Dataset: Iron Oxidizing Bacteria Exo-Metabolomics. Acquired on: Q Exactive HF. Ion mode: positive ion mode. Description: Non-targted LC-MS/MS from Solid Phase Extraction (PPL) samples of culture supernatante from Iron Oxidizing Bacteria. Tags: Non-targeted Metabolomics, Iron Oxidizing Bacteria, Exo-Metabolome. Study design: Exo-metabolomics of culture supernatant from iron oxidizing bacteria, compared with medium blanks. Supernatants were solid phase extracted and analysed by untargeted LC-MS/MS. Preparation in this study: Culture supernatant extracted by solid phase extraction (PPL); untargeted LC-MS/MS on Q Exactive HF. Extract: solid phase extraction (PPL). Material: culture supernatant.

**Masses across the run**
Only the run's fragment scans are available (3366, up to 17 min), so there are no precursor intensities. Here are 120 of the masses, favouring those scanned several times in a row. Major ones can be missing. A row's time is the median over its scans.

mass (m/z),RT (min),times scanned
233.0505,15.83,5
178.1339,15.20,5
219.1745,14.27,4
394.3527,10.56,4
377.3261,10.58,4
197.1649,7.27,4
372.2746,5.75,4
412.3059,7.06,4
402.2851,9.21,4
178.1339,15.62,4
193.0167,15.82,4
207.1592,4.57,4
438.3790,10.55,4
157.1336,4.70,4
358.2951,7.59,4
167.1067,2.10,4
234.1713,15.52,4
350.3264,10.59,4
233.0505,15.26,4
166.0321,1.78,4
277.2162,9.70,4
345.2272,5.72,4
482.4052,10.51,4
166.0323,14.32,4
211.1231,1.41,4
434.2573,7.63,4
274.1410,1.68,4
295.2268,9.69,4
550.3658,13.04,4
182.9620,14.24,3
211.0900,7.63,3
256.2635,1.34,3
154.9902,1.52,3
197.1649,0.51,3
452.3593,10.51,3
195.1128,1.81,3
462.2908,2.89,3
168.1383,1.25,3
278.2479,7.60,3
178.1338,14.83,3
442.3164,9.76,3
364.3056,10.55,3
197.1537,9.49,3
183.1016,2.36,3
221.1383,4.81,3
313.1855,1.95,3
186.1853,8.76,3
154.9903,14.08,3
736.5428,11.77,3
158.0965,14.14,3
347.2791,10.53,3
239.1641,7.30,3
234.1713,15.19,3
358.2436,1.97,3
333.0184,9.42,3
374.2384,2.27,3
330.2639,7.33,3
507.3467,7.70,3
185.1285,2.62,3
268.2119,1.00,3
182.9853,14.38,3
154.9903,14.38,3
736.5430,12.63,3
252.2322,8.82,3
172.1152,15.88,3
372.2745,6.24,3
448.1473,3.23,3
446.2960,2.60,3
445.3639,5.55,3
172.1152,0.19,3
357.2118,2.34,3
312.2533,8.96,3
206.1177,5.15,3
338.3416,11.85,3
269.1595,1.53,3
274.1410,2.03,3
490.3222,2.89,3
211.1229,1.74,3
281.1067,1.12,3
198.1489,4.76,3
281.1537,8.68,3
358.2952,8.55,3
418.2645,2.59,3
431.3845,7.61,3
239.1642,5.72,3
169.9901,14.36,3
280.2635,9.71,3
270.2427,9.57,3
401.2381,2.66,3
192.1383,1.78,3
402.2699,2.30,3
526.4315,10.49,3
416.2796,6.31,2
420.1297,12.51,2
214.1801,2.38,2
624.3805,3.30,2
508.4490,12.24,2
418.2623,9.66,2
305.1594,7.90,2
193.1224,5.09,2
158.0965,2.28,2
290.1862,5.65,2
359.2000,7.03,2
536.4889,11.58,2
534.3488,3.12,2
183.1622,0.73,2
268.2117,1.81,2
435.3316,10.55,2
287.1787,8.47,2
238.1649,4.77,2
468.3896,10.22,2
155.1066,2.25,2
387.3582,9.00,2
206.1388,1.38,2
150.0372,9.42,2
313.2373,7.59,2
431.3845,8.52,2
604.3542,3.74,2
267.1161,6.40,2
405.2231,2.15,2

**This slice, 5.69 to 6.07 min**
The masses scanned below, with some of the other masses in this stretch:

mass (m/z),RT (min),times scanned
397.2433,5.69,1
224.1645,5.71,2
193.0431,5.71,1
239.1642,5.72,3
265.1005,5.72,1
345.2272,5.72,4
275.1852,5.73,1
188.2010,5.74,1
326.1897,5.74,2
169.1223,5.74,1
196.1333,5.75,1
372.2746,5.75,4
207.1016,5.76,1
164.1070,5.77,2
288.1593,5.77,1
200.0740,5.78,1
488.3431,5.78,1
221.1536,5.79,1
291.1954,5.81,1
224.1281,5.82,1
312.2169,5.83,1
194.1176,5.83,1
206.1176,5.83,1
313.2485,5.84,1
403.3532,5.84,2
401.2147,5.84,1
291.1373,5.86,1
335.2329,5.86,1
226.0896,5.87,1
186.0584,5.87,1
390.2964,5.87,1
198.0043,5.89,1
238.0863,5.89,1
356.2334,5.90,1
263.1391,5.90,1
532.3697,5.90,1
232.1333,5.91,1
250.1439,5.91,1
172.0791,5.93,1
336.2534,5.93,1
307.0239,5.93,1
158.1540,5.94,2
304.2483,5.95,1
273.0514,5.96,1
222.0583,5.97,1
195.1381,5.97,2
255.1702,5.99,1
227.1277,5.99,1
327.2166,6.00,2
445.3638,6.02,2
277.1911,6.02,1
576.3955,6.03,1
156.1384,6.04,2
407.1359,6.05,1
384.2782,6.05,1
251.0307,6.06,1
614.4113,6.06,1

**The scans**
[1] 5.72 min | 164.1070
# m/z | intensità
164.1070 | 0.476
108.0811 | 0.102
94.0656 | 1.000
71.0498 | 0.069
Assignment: Assigned ions: 108.0811 C7H10N+, 94.0656 C6H8N+, 71.0498 C4H7O+. Likely formula C10H13NO ([M+H]+, ion C10H14NO+). Confidence 0.92.

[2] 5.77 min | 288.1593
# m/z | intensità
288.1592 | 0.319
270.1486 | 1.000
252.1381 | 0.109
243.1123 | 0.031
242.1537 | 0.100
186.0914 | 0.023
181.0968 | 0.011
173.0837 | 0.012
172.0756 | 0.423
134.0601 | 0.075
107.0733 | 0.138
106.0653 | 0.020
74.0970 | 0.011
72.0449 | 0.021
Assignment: Likely formula C17H21NO3 ([M+H]+, ion C17H22NO3+). Confidence 0.95.

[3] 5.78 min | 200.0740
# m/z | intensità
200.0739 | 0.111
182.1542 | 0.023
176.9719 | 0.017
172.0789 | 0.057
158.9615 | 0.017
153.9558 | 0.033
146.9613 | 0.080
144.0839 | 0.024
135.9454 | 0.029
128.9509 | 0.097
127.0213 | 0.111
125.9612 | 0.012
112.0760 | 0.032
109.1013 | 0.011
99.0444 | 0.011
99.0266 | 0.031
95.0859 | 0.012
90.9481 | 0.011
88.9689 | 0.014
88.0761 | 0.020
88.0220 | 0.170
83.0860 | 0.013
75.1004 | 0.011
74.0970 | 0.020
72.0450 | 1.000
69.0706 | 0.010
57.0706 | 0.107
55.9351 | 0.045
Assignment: Assigned product ions: 88.0220 C3H6NS+, 72.0450 C3H6NO+. Likely formula C9H13NO2S ([M+H]+, ion C9H14NO2S+). Confidence 0.89.

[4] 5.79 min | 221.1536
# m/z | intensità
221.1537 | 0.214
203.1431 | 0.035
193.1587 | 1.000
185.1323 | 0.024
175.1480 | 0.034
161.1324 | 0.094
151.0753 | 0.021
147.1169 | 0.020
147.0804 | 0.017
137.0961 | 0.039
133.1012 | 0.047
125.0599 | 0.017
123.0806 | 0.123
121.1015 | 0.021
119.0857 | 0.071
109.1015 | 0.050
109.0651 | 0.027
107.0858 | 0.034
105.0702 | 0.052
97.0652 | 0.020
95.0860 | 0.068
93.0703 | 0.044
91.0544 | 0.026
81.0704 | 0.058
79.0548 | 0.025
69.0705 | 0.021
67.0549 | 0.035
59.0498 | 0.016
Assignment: Assigned product ions: 193.1587 C13H21O+, 161.1324 C12H17+, 123.0806 C8H11O+. Composition C14H21O2+; not identified further. Confidence 1.00.

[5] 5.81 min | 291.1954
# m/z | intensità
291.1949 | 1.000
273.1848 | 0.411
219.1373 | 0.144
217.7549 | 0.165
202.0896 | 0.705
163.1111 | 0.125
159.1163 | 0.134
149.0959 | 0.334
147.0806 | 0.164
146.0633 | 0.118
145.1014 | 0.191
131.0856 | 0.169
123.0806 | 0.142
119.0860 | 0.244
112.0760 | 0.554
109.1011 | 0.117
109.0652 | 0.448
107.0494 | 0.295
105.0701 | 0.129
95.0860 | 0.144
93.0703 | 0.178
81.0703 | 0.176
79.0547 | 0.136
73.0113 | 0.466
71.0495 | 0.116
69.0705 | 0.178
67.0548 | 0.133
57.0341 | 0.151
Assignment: Assigned ions: 273.1848 C18H25O2+, 109.0652 C7H9O+. Composition C18H27O3+; not identified further. Confidence 1.00.

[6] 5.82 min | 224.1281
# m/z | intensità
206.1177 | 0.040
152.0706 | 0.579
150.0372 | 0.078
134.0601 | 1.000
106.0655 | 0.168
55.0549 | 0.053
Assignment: Fragment formulas: 152.0706 C8H10NO2+, 134.0601 C8H8NO+, 106.0655 C7H8N+, 55.0549 C4H7+. Composition C12H18NO3+; not identified further. Confidence 1.00. Likely class: Benzene and substituted derivatives.

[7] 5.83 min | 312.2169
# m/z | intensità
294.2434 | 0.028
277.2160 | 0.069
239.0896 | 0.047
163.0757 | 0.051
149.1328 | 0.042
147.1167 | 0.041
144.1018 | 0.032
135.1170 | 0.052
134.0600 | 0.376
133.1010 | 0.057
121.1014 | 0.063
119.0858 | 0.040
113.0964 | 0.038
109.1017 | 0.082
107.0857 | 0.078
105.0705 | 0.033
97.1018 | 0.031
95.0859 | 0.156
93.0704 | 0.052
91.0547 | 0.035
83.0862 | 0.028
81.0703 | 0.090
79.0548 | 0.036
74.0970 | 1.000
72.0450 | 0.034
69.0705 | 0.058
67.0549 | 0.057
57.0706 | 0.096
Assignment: Peaks explained: 121.1014 C9H13+, 109.1017 C8H13+, 107.0857 C8H11+, 95.0859 C7H11+, 81.0703 C6H9+, 57.0706 C4H9+. Composition C17H30NO4+; not identified further. Confidence 0.93.

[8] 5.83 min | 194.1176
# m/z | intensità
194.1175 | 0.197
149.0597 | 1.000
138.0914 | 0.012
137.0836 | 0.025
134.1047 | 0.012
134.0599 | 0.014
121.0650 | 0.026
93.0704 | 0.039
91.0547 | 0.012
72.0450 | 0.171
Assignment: Likely formula C11H15NO2 ([M+H]+, ion C11H16NO2+). Confidence 0.76.

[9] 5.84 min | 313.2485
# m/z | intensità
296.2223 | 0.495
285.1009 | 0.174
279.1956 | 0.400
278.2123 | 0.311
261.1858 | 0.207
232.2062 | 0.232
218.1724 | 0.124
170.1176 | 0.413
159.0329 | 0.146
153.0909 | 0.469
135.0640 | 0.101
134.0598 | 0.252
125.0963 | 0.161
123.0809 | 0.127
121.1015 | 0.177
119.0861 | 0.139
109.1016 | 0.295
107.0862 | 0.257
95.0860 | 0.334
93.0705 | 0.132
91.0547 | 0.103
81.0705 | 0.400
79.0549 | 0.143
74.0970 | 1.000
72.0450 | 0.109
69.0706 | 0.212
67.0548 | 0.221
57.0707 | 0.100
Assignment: Fragments: 296.2223 C17H30NO3+, 74.0970 C4H12N+. Likely formula C17H29NO3 ([M+NH4]+, ion C17H33N2O3+). Confidence 0.71.

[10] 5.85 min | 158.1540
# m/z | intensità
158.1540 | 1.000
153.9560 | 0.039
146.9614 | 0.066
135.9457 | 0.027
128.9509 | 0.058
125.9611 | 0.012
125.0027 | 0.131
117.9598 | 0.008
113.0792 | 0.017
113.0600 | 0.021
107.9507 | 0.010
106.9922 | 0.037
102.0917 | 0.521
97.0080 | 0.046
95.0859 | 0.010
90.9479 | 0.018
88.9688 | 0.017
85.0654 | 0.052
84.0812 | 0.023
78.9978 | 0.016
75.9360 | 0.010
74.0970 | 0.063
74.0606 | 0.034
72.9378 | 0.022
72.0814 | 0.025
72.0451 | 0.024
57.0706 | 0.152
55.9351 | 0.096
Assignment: Fragments: 102.0917 C5H12NO+, 85.0654 C5H9O+, 74.0970 C4H12N+, 74.0606 C3H8NO+, 72.0814 C4H10N+, 57.0706 C4H9+. Likely formula C9H19NO ([M+H]+, ion C9H20NO+). Confidence 0.86.
Possible structures for C9H19NO [M+H]+ (probability):
3-methyl-N-(2-methylpropyl)butanamide, CC(C)CNC(=O)CC(C)C, p=6%
N-(2-methylpropyl)pentanamide, CCCCC(=O)NCC(C)C, p=6%
N,N-dibutylformamide, CCCCN(C=O)CCCC, p=5%
something else, p=83%

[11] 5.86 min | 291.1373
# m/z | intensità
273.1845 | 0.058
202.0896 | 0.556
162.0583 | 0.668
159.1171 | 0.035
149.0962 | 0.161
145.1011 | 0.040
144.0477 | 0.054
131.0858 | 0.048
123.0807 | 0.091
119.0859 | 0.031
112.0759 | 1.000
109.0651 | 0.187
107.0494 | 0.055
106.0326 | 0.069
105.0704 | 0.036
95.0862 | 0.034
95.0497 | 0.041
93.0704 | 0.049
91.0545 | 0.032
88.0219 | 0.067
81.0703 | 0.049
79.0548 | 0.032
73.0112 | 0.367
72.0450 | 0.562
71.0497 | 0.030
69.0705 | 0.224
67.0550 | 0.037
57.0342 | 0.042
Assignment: Fragment formulas: 202.0896 C9H16NO2S+, 162.0583 C6H12NO2S+, 112.0759 C6H10NO+, 72.0450 C3H6NO+. Tentative composition C12H23N2O4S+. Confidence 0.54.
Possible structures for C12H22N2O4S [M+H]+ (probability):
CCCS(=O)(=O)N1CC2CC(C(=O)N(C)C)C(C1)O2, p=8%
CC1CCCCN1S(=O)(=O)NC1CCC(C(=O)O)C1, p=3%
something else, p=89%

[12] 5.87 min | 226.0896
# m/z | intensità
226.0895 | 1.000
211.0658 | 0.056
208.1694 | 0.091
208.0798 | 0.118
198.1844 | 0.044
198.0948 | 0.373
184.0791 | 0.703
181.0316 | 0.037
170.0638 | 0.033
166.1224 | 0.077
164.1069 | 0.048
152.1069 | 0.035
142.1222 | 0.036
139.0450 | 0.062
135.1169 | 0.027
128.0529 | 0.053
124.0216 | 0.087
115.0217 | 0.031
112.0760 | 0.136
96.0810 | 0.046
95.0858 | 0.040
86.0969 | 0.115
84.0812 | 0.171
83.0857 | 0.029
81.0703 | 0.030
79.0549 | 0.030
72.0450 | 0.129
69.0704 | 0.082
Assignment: Assigned ions: 198.0948 C10H16NOS+, 184.0791 C9H14NOS+. Composition C11H16NO2S+; not identified further. Confidence 0.97.

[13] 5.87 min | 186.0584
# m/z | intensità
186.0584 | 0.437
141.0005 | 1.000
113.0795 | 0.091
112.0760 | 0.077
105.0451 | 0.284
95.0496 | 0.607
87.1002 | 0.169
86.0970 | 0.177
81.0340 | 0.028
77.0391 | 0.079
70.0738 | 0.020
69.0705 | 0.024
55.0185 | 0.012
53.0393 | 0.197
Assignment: Peaks explained: 141.0005 C6H5O2S+, 112.0760 C6H10NO+, 95.0496 C6H7O+, 86.0970 C5H12N+, 77.0391 C6H5+, 53.0393 C4H5+. Likely formula C8H11NO2S ([M+H]+, ion C8H12NO2S+). Confidence 0.95. Likely class: Benzene and substituted derivatives.
Possible structures for C8H11NO2S [M+H]+ (probability):
N,N-dimethylbenzenesulfonamide, CN(C)S(=O)(=O)c1ccccc1, p=17%
N-ethylbenzenesulfonamide, CCNS(=O)(=O)c1ccccc1, p=4%
something else, p=79%

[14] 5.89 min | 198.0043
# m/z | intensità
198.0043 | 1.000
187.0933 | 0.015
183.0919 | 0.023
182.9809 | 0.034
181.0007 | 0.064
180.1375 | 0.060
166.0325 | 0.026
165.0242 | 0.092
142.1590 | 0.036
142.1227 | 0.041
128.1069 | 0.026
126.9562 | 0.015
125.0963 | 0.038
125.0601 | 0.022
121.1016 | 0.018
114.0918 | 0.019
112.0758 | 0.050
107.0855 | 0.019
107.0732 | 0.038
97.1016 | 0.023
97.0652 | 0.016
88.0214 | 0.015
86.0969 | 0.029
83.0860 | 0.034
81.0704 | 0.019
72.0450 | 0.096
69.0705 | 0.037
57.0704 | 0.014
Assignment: No annotation.

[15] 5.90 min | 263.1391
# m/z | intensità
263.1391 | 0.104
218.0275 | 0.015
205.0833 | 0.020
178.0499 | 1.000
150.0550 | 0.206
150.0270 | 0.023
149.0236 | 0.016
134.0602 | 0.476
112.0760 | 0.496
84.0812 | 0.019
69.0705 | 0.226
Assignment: Assigned ions: 178.0499 C9H8NO3+, 112.0760 C6H10NO+. Composition C14H19N2O3+; not identified further. Confidence 1.00.

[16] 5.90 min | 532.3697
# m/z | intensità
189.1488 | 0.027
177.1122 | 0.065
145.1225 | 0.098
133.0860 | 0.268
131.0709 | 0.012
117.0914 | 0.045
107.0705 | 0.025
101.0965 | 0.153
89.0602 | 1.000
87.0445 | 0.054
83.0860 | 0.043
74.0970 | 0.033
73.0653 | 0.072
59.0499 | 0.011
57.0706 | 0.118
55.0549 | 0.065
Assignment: Fragments: 133.0860 C6H13O3+, 89.0602 C4H9O2+. [M+NH4]+ of C24H50O11; best candidate, uncertain: CCCCOCCOCCOCCOCCOCCOCCOCCOCCOCCOCCO. Confidence 0.64. Likely class: Organooxygen compounds.
Possible structures for C24H50O11 [M+NH4]+ (probability):
CCCCOCCOCCOCCOCCOCCOCCOCCOCCOCCOCCO, p=64%
something else, p=36%

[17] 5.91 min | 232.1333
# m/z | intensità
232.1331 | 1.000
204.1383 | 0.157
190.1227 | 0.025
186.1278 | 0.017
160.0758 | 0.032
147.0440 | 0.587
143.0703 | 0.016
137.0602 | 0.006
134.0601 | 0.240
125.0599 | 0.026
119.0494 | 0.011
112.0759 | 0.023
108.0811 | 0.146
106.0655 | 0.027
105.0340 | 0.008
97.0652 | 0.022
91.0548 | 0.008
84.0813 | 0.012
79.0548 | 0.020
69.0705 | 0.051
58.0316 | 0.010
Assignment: Peaks explained: 204.1383 C13H18NO+, 147.0440 C9H7O2+, 134.0601 C8H8NO+, 108.0811 C7H10N+. Composition C14H18NO2+; not identified further. Confidence 1.00.

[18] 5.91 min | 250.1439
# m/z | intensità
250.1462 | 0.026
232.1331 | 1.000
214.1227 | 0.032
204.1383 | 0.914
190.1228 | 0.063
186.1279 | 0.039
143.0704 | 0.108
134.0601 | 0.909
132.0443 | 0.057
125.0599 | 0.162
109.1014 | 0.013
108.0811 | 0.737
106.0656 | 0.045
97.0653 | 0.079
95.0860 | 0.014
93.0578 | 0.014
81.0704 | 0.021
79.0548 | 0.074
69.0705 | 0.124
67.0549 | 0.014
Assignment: Assigned product ions: 232.1331 C14H18NO2+, 204.1383 C13H18NO+, 134.0601 C8H8NO+. Composition C14H20NO3+; not identified further. Confidence 1.00.

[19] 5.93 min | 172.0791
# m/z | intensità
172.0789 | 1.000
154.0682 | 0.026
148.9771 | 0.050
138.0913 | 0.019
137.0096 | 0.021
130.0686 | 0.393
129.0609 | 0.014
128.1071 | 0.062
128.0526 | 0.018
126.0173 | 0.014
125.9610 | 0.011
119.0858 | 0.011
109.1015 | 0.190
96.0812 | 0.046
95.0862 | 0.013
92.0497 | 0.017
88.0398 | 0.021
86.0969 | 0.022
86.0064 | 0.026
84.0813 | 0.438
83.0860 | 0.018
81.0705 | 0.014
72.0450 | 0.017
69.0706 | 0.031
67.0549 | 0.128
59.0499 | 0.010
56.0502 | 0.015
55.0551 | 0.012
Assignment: Composition C8H14NOS+; not identified further. Confidence 0.96.

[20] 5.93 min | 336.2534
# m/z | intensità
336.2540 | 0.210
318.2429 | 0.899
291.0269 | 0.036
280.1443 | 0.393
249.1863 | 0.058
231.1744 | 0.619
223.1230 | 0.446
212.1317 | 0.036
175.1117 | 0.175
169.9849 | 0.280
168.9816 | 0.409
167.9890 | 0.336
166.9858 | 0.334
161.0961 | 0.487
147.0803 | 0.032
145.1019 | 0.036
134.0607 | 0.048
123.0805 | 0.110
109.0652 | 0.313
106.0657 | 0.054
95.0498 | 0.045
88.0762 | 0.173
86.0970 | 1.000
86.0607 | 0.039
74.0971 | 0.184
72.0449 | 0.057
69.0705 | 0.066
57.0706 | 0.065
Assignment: Peaks explained: 318.2429 C20H32NO2+, 231.1744 C16H23O+, 161.0961 C11H13O+, 86.0970 C5H12N+. Composition C20H34NO3+; not identified further. Confidence 1.00.

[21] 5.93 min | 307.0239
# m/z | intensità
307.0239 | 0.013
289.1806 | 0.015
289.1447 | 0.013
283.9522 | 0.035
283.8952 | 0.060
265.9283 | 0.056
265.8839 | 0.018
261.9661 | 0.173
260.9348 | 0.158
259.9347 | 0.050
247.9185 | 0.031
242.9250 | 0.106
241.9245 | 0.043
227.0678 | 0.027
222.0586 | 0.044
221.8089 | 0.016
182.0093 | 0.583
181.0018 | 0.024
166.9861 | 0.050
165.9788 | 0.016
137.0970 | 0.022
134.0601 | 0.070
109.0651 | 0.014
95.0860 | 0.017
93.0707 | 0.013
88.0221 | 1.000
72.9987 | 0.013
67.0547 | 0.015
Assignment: Peaks explained: 261.9661 C8H8NO3S3+, 182.0093 C8H8NS2+, 134.0601 C8H8NO+, 88.0221 C3H6NS+. Tentative composition C10H15N2O3S3+. Confidence 0.55.

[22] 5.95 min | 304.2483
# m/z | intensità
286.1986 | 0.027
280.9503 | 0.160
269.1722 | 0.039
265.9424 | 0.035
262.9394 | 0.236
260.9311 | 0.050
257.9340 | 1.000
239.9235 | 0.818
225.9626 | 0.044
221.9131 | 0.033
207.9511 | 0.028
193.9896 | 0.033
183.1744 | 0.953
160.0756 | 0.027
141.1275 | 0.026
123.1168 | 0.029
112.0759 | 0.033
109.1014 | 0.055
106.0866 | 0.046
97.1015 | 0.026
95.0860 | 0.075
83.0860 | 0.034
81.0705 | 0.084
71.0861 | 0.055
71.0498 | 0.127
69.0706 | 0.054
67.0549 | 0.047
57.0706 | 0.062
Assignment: Assigned product ions: 183.1744 C12H23O+, 81.0705 C6H9+, 71.0498 C4H7O+. Tentative composition C16H34NO4+. Much of the strong signal is not assigned to this ion.

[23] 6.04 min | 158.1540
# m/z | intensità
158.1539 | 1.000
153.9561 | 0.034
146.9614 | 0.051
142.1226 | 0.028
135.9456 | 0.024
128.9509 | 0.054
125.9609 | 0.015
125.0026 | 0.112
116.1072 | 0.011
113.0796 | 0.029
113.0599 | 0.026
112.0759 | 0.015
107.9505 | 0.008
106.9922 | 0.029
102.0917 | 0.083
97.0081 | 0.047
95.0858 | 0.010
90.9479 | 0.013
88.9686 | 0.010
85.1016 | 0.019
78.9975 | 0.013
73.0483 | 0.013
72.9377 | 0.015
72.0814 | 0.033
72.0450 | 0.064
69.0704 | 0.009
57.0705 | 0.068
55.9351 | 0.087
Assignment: Fragments: 102.0917 C5H12NO+, 72.0814 C4H10N+, 72.0450 C3H6NO+, 57.0705 C4H9+. Likely formula C9H19NO ([M+H]+, ion C9H20NO+).

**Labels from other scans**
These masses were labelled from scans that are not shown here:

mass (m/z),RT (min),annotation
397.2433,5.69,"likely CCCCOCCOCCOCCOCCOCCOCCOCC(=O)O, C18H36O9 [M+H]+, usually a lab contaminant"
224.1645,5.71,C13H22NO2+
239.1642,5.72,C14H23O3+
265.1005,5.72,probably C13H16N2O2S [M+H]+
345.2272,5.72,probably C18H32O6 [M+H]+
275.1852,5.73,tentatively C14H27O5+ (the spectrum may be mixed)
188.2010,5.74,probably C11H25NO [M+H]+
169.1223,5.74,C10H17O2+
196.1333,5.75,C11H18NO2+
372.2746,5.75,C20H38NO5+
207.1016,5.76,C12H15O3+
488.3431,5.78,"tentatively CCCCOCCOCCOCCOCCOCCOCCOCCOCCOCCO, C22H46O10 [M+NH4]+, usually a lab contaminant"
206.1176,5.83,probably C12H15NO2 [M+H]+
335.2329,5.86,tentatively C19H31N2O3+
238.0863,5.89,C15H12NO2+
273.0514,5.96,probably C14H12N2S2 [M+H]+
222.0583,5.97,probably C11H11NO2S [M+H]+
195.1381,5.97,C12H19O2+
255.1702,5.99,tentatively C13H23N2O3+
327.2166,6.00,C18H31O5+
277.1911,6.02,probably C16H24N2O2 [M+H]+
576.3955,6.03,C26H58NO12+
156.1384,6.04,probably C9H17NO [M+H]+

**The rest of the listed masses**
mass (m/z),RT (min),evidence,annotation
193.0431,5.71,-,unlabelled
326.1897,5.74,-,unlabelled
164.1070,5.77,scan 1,probably C10H13NO [M+H]+
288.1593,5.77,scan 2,probably C17H21NO3 [M+H]+
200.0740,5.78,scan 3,probably C9H13NO2S [M+H]+
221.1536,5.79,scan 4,C14H21O2+
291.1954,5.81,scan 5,C18H27O3+
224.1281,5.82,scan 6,C12H18NO3+
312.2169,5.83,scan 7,C17H30NO4+
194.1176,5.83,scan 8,probably C11H15NO2 [M+H]+
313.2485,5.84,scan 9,probably C17H29NO3 [M+NH4]+
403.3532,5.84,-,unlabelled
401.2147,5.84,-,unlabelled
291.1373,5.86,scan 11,tentatively C12H23N2O4S+
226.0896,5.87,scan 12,C11H16NO2S+
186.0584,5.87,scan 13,probably C8H11NO2S [M+H]+
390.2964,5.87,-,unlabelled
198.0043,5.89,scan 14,unlabelled
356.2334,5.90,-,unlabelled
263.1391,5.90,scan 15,C14H19N2O3+
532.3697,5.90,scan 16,"tentatively CCCCOCCOCCOCCOCCOCCOCCOCCOCCOCCOCCO, C24H50O11 [M+NH4]+, usually a lab contaminant"
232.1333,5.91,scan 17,C14H18NO2+
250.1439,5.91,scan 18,C14H20NO3+
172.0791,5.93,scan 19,C8H14NOS+
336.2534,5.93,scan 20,C20H34NO3+
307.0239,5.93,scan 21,tentatively C10H15N2O3S3+
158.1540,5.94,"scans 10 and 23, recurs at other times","probably C9H19NO [M+H]+ (perhaps background, or a peak's tail)"
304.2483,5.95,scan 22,tentatively C16H34NO4+ (the spectrum may be mixed)
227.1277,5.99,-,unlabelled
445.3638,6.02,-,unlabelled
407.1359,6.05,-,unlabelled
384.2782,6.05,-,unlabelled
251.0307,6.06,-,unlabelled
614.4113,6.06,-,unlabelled